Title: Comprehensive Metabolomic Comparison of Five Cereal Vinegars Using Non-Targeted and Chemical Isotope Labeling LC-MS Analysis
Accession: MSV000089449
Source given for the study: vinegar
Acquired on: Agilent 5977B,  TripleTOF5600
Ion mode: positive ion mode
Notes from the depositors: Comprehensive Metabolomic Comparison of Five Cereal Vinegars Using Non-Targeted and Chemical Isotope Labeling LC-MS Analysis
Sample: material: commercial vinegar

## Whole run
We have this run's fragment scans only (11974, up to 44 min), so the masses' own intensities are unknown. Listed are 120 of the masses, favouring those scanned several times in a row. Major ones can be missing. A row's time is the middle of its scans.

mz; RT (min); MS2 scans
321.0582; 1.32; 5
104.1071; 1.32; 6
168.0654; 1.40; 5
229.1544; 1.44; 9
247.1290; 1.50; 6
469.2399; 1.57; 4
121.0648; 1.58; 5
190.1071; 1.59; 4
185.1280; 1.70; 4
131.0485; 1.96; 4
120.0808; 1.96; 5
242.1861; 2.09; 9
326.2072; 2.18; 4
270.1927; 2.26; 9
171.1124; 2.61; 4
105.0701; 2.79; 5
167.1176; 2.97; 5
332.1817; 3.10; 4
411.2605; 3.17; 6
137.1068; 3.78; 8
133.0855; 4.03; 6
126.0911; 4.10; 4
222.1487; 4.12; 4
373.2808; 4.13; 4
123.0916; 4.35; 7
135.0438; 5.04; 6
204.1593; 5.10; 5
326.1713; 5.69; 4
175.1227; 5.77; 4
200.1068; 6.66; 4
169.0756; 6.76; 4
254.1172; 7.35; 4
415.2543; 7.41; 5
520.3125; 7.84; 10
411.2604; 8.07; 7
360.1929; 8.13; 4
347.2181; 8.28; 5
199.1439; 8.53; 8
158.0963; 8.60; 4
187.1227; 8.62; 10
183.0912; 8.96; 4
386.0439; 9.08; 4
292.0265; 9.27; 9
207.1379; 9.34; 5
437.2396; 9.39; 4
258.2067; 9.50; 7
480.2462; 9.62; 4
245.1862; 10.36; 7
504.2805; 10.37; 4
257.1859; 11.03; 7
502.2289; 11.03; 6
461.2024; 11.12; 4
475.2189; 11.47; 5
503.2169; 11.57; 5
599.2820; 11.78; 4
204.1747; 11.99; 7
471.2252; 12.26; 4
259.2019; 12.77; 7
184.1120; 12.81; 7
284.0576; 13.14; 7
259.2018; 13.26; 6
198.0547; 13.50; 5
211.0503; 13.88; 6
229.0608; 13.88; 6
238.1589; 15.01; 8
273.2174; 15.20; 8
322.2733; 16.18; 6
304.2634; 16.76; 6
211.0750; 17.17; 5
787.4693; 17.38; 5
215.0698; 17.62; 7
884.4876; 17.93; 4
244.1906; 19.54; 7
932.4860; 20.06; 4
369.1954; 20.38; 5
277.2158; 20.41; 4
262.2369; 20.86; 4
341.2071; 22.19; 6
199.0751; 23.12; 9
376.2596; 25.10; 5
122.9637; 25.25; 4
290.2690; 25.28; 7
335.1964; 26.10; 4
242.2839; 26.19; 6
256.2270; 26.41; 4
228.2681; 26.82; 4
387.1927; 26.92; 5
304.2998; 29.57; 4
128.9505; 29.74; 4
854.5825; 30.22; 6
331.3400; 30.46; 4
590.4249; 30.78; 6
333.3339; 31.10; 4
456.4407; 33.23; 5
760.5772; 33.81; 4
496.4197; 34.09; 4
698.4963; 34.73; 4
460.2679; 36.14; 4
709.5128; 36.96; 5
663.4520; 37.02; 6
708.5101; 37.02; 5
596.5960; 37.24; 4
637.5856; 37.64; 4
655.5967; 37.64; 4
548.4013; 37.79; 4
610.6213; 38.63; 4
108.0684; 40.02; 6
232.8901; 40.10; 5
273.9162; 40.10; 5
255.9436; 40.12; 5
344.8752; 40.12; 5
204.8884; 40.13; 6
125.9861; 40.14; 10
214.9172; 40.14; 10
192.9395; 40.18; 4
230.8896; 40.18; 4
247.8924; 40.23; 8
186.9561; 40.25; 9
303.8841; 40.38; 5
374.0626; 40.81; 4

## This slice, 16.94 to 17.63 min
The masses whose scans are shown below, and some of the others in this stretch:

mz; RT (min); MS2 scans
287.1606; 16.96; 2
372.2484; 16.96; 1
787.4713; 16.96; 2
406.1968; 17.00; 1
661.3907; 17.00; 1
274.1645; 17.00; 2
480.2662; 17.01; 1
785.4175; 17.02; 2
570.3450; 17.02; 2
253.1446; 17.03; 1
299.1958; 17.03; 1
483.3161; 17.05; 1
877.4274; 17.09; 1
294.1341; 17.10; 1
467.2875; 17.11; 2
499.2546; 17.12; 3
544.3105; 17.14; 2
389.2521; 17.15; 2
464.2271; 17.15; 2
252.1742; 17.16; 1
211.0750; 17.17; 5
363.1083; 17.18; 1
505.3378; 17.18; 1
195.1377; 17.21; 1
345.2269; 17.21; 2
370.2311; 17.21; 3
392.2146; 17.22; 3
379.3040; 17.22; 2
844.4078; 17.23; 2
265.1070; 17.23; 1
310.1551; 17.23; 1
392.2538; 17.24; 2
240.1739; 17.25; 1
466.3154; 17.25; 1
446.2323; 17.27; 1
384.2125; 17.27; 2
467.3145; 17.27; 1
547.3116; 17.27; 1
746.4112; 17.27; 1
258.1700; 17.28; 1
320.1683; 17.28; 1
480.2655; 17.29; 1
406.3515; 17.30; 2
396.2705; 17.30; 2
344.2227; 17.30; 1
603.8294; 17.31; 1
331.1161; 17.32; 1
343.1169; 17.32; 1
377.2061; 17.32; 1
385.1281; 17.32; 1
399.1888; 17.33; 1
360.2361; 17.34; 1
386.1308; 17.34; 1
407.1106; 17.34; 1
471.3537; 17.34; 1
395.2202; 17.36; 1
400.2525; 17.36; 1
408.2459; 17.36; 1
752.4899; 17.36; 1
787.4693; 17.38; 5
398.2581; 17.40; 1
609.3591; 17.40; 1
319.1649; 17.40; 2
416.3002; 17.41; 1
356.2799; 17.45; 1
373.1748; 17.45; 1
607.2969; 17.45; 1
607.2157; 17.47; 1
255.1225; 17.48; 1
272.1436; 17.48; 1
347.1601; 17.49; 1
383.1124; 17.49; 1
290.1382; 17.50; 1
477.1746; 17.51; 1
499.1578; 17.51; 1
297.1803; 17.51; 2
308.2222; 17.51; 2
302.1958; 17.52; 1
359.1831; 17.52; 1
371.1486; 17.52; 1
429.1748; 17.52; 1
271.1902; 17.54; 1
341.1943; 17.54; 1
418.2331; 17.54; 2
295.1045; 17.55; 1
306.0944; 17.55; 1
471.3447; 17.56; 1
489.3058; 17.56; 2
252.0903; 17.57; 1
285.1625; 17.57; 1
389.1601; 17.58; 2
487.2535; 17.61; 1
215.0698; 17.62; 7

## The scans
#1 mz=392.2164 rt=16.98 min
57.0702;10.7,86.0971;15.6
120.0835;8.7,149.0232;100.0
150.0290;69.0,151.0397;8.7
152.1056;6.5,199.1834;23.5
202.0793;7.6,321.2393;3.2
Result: Ion formula probably C18H31N3NaO5+. This ion alone may not settle the call. (p = 0.73).
Peak assignments:
- 57.0702 C4H9+
- 86.0971 C5H12N+
- 149.0232 C8H5O3+
- 151.0397 C8H7O3+
- 152.1056 C7H15NNaO+
- 202.0793 C5H13N3NaO4+ (C13H18O lost)

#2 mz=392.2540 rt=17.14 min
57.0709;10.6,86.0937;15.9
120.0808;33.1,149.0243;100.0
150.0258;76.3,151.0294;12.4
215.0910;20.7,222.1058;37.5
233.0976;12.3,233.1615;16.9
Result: Low-mass fragments fit 120.0808 C8H10N+, 57.0709 C4H9+. Commonly read as 120.0808 (phenylalanine immonium), though other structures fit.

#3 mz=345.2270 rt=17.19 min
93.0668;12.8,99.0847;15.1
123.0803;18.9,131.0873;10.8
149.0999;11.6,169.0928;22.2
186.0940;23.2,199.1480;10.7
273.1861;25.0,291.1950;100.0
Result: Likely formula C18H32O6 ([M+H]+, ion C18H33O6+). (p = 0.77).
Candidates for C18H32O6 [M+H]+, with the chance of each:
- 0.15 FA 18:2+4O, CCC(O)C1CC(O)C(C=CC(O)CCCCCCCC(=O)O)O1
- 0.15 delta14-9-PhytoF, CCC(O)C=CC(O)C1CC(O)C(CCCCCCCC(=O)O)O1
- 0.14 delta14-10-PhytoF, CCC(O)C=CC1OC(C(O)CCCCCCCC(=O)O)CC1O
- 0.56 none of these
Peak assignments:
- 123.0803 C8H11O+
- 199.1480 C15H19+
- 273.1861 C18H25O2+
- 291.1950 C18H27O3+ (3 H2O lost)

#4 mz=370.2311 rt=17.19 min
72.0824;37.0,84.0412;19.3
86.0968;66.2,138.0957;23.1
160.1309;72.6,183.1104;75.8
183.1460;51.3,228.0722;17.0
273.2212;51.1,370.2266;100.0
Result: Low-mass fragments fit 86.0968 C5H12N+. Commonly read as 86.0968 (leucine or isoleucine immonium), though other structures fit.

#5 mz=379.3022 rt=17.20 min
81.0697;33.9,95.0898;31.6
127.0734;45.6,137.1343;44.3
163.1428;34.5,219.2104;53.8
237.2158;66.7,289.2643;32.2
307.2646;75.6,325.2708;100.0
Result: Precursor loses 3 H2O to 325.2708. Low-mass fragments fit 81.0697 C6H9+.

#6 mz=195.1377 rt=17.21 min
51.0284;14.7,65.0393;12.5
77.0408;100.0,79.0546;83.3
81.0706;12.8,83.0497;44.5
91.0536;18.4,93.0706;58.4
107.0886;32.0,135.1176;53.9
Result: Composition C12H19O2+; not identified further. (p = 1.00).
Peak assignments:
- 65.0393 C5H5+ (C7H14O2 lost)
- 79.0546 C6H7+ (C6H12O2 lost)
- 81.0706 C6H9+ (C6H10O2 lost)
- 83.0497 C5H7O+ (C7H12O lost)
- 91.0536 C7H7+ (C5H12O2 lost)
- 93.0706 C7H9+ (C5H10O2 lost)
- 135.1176 C10H15+ (C2H4O2 lost)

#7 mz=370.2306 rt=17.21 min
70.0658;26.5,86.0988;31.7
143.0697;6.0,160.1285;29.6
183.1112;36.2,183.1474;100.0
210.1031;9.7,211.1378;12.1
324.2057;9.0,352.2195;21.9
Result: Precursor loses H2O to 352.2195. Low-mass fragments fit 70.0658 C4H8N+. Commonly read as 70.0658 (proline immonium), though other structures fit.

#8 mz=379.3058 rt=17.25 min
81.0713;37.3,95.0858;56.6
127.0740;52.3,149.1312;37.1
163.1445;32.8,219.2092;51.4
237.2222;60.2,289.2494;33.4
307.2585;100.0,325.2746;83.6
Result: Precursor loses 3 H2O to 325.2746. Low-mass fragments fit 95.0858 C7H11+.

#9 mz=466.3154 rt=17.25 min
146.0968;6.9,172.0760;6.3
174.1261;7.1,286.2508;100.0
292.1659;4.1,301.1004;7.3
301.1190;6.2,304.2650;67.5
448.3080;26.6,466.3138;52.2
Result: Composition C26H44NO6+; not identified further. (p = 1.00).
Peak assignments:
- 146.0968 C10H12N+
- 172.0760 C11H10NO+
- 304.2650 C20H34NO+ (C6H10O5 lost)
- 448.3080 C26H42NO5+ (H2O lost)
- 466.3138 C26H44NO6+ precursor

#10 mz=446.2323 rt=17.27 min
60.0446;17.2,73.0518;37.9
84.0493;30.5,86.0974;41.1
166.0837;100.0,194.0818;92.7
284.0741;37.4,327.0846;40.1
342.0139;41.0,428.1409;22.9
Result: Ion formula probably C28H32NO4+.

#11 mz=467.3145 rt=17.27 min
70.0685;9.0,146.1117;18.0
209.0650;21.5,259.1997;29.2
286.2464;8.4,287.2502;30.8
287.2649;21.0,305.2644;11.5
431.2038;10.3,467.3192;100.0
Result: Precursor loses C6H10O5 to 305.2644, C6H12O6 to 287.2502.

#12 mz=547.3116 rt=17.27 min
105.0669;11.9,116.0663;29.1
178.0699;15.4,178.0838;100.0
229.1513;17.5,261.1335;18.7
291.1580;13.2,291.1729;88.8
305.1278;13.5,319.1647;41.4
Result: Likely formula C28H42N4O7 ([M+H]+, ion C28H43N4O7+). (p = 0.89).
Peak assignments:
- 105.0669 C3H9N2O2+
- 305.1278 C16H19NO5+•
- 319.1647 C17H23N2O4+

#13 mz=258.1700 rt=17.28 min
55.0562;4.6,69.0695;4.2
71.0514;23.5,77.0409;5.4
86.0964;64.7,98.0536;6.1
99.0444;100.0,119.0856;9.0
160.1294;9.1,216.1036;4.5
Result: Likely formula C13H23NO4 ([M+H]+, ion C13H24NO4+). (p = 0.97). Likely class: Carboxylic acids and derivatives.
Candidates for C13H23NO4 [M+H]+, with the chance of each:
- 0.14 CCOC(=O)C(NC(=O)CCC(C)=O)C(C)CC (in silico)
- 0.86 none of these
Peak assignments:
- 69.0695 C5H9+ (C8H15NO4 lost)
- 86.0964 C5H12N+ (C8H12O4 lost)
- 99.0444 C5H7O2+ (C8H17NO2 lost)
- 119.0856 C9H11+

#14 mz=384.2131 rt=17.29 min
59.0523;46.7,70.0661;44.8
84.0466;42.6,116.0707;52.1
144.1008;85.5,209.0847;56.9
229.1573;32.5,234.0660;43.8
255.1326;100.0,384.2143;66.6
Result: Low-mass fragments fit 116.0707 C5H10NO2+, 70.0661 C4H8N+. Commonly read as 70.0661 (proline immonium), though other structures fit.

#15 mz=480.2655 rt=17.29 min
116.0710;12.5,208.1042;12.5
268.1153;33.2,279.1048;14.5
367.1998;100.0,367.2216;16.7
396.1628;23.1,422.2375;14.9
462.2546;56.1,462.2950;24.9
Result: Precursor loses H2O to 462.2546. Low-mass fragments fit 116.0710 C5H10NO2+.

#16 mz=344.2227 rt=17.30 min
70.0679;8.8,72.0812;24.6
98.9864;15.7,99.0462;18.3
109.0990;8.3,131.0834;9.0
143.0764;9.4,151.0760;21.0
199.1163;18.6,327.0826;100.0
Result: Low-mass fragments fit 72.0812 C4H10N+.

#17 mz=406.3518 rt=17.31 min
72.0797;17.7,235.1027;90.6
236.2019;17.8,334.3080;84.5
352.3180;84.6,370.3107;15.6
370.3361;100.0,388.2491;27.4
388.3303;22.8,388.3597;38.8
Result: Low-mass fragments fit 72.0797 C4H10N+.

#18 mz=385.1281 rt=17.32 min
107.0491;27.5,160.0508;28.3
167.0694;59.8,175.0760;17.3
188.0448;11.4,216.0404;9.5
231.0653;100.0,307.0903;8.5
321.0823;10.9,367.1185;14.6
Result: Composition C21H21O7+; not identified further. (p = 1.00).
Peak assignments:
- 107.0491 C7H7O+
- 167.0694 C9H11O3+
- 175.0760 C11H11O2+
- 231.0653 C13H11O4+ (C8H10O3 lost)
- 367.1185 C21H19O6+ (H2O lost)

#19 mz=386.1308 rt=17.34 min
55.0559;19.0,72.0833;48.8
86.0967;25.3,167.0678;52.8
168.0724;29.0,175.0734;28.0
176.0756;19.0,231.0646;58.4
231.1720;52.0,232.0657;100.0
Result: Low-mass fragments fit 86.0967 C5H12N+. Commonly read as 86.0967 (leucine or isoleucine immonium), though other structures fit.

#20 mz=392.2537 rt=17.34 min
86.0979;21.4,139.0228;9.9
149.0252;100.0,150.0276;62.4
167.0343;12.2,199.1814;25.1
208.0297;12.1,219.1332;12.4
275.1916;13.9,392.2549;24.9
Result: Ion formula probably C21H34N3O4+. The call may need more than this one scan. (p = 0.63).
Candidates for C21H33N3O4 [M+H]+, with the chance of each:
- 0.11 CC(C)(C)C(=O)Nc1cc(NC(=O)C(C)(C)C)c(O)c(NC(=O)C(C)(C)C)c1 (in silico)
- 0.89 none of these
Peak assignments:
- 167.0343 C8H7O4+
- 199.1814 C11H23N2O+ (C10H11NO3 lost)
- 219.1332 C9H19N2O4+ (C12H15N lost)
- 392.2549 C21H34N3O4+ precursor

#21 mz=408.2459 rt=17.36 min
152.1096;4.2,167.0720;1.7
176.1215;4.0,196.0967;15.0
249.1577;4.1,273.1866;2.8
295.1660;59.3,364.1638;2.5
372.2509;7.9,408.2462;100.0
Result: Likely formula C19H35N3O5 ([M+Na]+, ion C19H35N3NaO5+). (p = 0.95).
Peak assignments:
- 196.0967 C10H14NO3+
- 249.1577 C12H22N2NaO2+ (C7H13NO3 lost)
- 273.1866 C18H25O2+
- 372.2509 C18H34N3O5+ (CHNa lost)
- 408.2462 C19H35N3NaO5+ precursor

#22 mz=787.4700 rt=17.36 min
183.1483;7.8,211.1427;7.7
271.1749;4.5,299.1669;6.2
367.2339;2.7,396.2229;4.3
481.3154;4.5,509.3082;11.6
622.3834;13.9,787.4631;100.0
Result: No confident match or formula.

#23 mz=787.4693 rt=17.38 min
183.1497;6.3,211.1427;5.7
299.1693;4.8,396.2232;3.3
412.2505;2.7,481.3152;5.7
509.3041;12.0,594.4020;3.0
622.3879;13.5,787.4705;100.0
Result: Likely formula C39H62N8O9 ([M+H]+, ion C39H63N8O9+). (p = 0.94).
Peak assignments:
- 183.1497 C10H19N2O+
- 787.4705 C39H63N8O9+ precursor

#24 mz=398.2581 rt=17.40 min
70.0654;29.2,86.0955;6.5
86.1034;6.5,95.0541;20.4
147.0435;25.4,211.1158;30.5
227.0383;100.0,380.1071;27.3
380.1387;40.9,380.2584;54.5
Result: Low-mass fragments fit 86.0955 C5H12N+, 70.0654 C4H8N+. Commonly read as 70.0654 (proline immonium), though other structures fit.

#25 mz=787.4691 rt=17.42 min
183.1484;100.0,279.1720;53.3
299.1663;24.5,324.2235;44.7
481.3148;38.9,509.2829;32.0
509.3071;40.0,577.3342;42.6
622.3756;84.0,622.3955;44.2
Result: Likely formula C39H62N8O9 ([M+H]+, ion C39H63N8O9+). This scan alone may not settle the call. (p = 0.89).
Peak assignments:
- 279.1720 C15H23N2O3+
- 324.2235 C12H30N5O5+

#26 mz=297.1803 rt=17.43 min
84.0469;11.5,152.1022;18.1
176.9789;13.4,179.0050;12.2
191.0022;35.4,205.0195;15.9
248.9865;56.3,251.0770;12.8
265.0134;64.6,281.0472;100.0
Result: Reads as siloxane background ion. (p = 0.95)

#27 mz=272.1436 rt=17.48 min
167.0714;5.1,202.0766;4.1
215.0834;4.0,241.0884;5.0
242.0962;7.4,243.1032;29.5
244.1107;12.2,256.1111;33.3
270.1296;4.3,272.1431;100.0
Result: Likely formula C20H17N ([M+H]+, ion C20H18N+). (p = 0.91).
Peak assignments:
- 202.0766 C16H10+•
- 242.0962 C18H12N+ (C2H6 lost)
- 243.1032 C18H13N+•
- 256.1111 C19H14N+ (CH4 lost)
- 272.1431 C20H18N+ precursor

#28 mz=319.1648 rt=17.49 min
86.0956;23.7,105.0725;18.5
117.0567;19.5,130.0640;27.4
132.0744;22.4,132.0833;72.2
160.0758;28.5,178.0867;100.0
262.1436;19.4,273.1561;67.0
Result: Likely formula C17H22N2O4 ([M+H]+, ion C17H23N2O4+).

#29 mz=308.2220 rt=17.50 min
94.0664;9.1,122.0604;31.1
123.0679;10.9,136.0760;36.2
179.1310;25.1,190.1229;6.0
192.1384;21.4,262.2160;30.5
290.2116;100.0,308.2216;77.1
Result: Likely formula C18H29NO3 ([M+H]+, ion C18H30NO3+). (p = 1.00).
Peak assignments:
- 94.0664 C6H8N+
- 122.0604 C7H8NO+ (C11H22O2 lost)
- 123.0679 C7H9NO+•
- 136.0760 C8H10NO+ (C10H20O2 lost)
- 179.1310 C11H17NO+•
- 190.1229 C12H16NO+ (C6H14O2 lost)
- 192.1384 C12H18NO+ (C6H12O2 lost)
- 262.2160 C17H28NO+ (CH2O2 lost)
- 290.2116 C18H28NO2+ (H2O lost)
- 308.2216 C18H30NO3+ precursor

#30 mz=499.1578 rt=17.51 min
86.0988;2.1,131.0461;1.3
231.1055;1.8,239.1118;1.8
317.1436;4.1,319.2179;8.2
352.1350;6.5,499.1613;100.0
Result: Formula candidates: C23H29N2NaO7P+, score 0.09.

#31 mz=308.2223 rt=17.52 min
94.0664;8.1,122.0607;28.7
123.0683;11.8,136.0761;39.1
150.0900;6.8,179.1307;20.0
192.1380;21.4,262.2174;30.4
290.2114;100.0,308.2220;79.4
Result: Likely formula C18H29NO3 ([M+H]+, ion C18H30NO3+). (p = 1.00). Likely class: Pyridines and derivatives.
Peak assignments:
- 94.0664 C6H8N+
- 122.0607 C7H8NO+ (C11H22O2 lost)
- 123.0683 C7H9NO+•
- 136.0761 C8H10NO+ (C10H20O2 lost)
- 179.1307 C11H17NO+•
- 192.1380 C12H18NO+ (C6H12O2 lost)
- 262.2174 C17H28NO+ (CH2O2 lost)
- 290.2114 C18H28NO2+ (H2O lost)
- 308.2220 C18H30NO3+ precursor

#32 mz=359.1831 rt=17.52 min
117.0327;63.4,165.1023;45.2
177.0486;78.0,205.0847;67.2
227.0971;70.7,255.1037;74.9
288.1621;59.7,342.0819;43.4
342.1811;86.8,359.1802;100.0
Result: No annotation.

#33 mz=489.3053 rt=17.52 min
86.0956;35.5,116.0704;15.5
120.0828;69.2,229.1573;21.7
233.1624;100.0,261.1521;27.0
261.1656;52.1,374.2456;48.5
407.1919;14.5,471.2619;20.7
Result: Likely formula C26H40N4O5 ([M+H]+, ion C26H41N4O5+). (p = 0.96).
Peak assignments:
- 86.0956 C5H12N+
- 116.0704 C5H10NO2+
- 229.1573 C14H19N3+•
- 261.1521 C19H19N+•
- 261.1656 C20H21+
- 374.2456 C21H32N3O3+ (C5H9NO2 lost)

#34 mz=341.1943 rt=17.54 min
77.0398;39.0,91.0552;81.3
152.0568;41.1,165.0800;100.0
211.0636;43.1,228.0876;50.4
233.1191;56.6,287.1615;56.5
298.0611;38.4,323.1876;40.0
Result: Low-mass fragments fit 91.0552 C7H7+, 77.0398 C6H5+. Commonly read as 91.0552 (benzyl or tropylium), though other structures fit.

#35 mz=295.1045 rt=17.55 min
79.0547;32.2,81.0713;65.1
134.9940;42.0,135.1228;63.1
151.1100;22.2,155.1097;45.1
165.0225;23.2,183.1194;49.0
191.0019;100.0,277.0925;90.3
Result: Low-mass fragments fit 79.0547 C6H7+.

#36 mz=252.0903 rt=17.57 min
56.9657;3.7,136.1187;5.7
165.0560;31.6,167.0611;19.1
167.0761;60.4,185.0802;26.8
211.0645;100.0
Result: Formula candidates: C9H18NO5S+, score 0.46.

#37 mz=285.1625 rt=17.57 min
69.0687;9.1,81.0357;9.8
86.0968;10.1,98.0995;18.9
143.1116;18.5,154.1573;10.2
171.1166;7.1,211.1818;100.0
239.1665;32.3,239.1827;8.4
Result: Low-mass fragments fit 171.1166 C13H15+, 86.0968 C5H12N+.

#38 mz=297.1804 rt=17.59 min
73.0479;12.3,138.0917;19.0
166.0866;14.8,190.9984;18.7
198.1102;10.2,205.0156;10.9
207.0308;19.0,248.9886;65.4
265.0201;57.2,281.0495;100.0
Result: Reads as siloxane background ion. (p = 0.95)

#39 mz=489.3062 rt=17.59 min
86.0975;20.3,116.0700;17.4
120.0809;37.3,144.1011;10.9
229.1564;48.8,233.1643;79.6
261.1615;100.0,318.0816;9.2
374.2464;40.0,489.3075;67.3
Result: Likely formula C26H40N4O5 ([M+H]+, ion C26H41N4O5+). (p = 0.97). Likely class: Polypeptides.
Peak assignments:
- 86.0975 C5H12N+
- 116.0700 C5H10NO2+
- 120.0809 C8H10N+
- 229.1564 C11H21N2O3+
- 233.1643 C14H21N2O+
- 261.1615 C15H21N2O2+
- 374.2464 C21H32N3O3+ (C5H9NO2 lost)
- 489.3075 C26H41N4O5+ precursor

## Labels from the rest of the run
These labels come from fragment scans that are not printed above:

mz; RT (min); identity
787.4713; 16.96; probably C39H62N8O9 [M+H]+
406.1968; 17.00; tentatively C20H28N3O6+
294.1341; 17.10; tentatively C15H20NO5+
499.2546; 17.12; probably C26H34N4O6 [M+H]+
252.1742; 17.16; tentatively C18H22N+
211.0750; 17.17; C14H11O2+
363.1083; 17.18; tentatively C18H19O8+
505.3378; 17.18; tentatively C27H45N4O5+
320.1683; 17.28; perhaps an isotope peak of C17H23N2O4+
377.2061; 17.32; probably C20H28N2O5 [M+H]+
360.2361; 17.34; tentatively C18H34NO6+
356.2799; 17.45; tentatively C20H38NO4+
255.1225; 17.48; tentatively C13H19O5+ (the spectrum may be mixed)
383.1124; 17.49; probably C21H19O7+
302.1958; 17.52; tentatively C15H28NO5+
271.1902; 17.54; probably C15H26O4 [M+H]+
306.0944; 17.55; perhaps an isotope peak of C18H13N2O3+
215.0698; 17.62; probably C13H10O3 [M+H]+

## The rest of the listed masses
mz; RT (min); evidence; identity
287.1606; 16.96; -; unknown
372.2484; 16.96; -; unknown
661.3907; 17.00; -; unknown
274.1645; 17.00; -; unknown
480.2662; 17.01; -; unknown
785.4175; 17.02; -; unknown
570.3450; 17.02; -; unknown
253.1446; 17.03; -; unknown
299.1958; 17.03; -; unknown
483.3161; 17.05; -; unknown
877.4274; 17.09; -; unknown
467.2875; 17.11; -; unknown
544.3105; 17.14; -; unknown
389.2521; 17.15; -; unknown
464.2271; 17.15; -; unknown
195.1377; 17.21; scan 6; C12H19O2+
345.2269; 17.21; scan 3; probably C18H32O6 [M+H]+
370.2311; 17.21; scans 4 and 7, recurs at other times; unknown (perhaps background, or a peak's tail)
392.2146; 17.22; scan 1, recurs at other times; tentatively C18H31N3NaO5+ (perhaps background, or a peak's tail)
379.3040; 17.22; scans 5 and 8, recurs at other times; unknown (perhaps background, or a peak's tail)
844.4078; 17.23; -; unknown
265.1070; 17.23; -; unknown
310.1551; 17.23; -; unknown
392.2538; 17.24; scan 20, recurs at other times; tentatively C21H34N3O4+ (perhaps background, or a peak's tail)
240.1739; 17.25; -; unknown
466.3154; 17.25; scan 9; C26H44NO6+
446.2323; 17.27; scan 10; tentatively C28H32NO4+
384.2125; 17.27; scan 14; unknown
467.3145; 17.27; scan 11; unknown
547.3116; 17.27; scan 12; probably C28H42N4O7 [M+H]+
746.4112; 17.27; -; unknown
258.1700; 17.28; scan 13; probably C13H23NO4 [M+H]+
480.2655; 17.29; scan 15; unknown
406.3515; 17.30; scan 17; unknown
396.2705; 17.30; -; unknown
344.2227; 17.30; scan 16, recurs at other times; unknown (perhaps background, or a peak's tail)
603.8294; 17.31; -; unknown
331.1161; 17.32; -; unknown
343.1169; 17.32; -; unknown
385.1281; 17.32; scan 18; C21H21O7+
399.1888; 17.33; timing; probably [M+Na]+ of the molecule that gives 377.2061 (C20H28N2O5)
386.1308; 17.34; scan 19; unknown
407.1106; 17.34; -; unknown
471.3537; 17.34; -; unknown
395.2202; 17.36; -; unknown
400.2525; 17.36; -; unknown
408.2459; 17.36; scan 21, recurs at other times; probably C19H35N3O5 [M+Na]+ (perhaps background, or a peak's tail)
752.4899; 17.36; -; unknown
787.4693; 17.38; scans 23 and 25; probably C39H62N8O9 [M+H]+
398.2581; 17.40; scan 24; unknown
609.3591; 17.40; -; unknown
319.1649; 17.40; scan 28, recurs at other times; probably C17H22N2O4 [M+H]+ (perhaps background, or a peak's tail)
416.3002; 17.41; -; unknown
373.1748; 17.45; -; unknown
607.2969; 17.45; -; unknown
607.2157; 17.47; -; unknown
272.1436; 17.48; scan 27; probably C20H17N [M+H]+
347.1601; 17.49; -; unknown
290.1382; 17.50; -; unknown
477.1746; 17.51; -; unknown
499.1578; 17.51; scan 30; unknown
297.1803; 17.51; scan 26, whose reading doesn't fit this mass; unknown
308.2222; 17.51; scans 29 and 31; probably C18H29NO3 [M+H]+
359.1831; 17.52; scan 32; unknown
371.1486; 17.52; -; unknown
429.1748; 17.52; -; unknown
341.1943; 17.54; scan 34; unknown
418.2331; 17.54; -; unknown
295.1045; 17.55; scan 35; unknown
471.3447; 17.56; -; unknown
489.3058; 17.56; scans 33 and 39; probably C26H40N4O5 [M+H]+
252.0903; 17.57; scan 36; unknown
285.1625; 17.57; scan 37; unknown
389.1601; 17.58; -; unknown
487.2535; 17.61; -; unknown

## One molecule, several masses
- At 17.32 min, 2 masses probably come from one molecule, C20H28N2O5: 377.2061 [M+H]+ and 399.1888 [M+Na]+.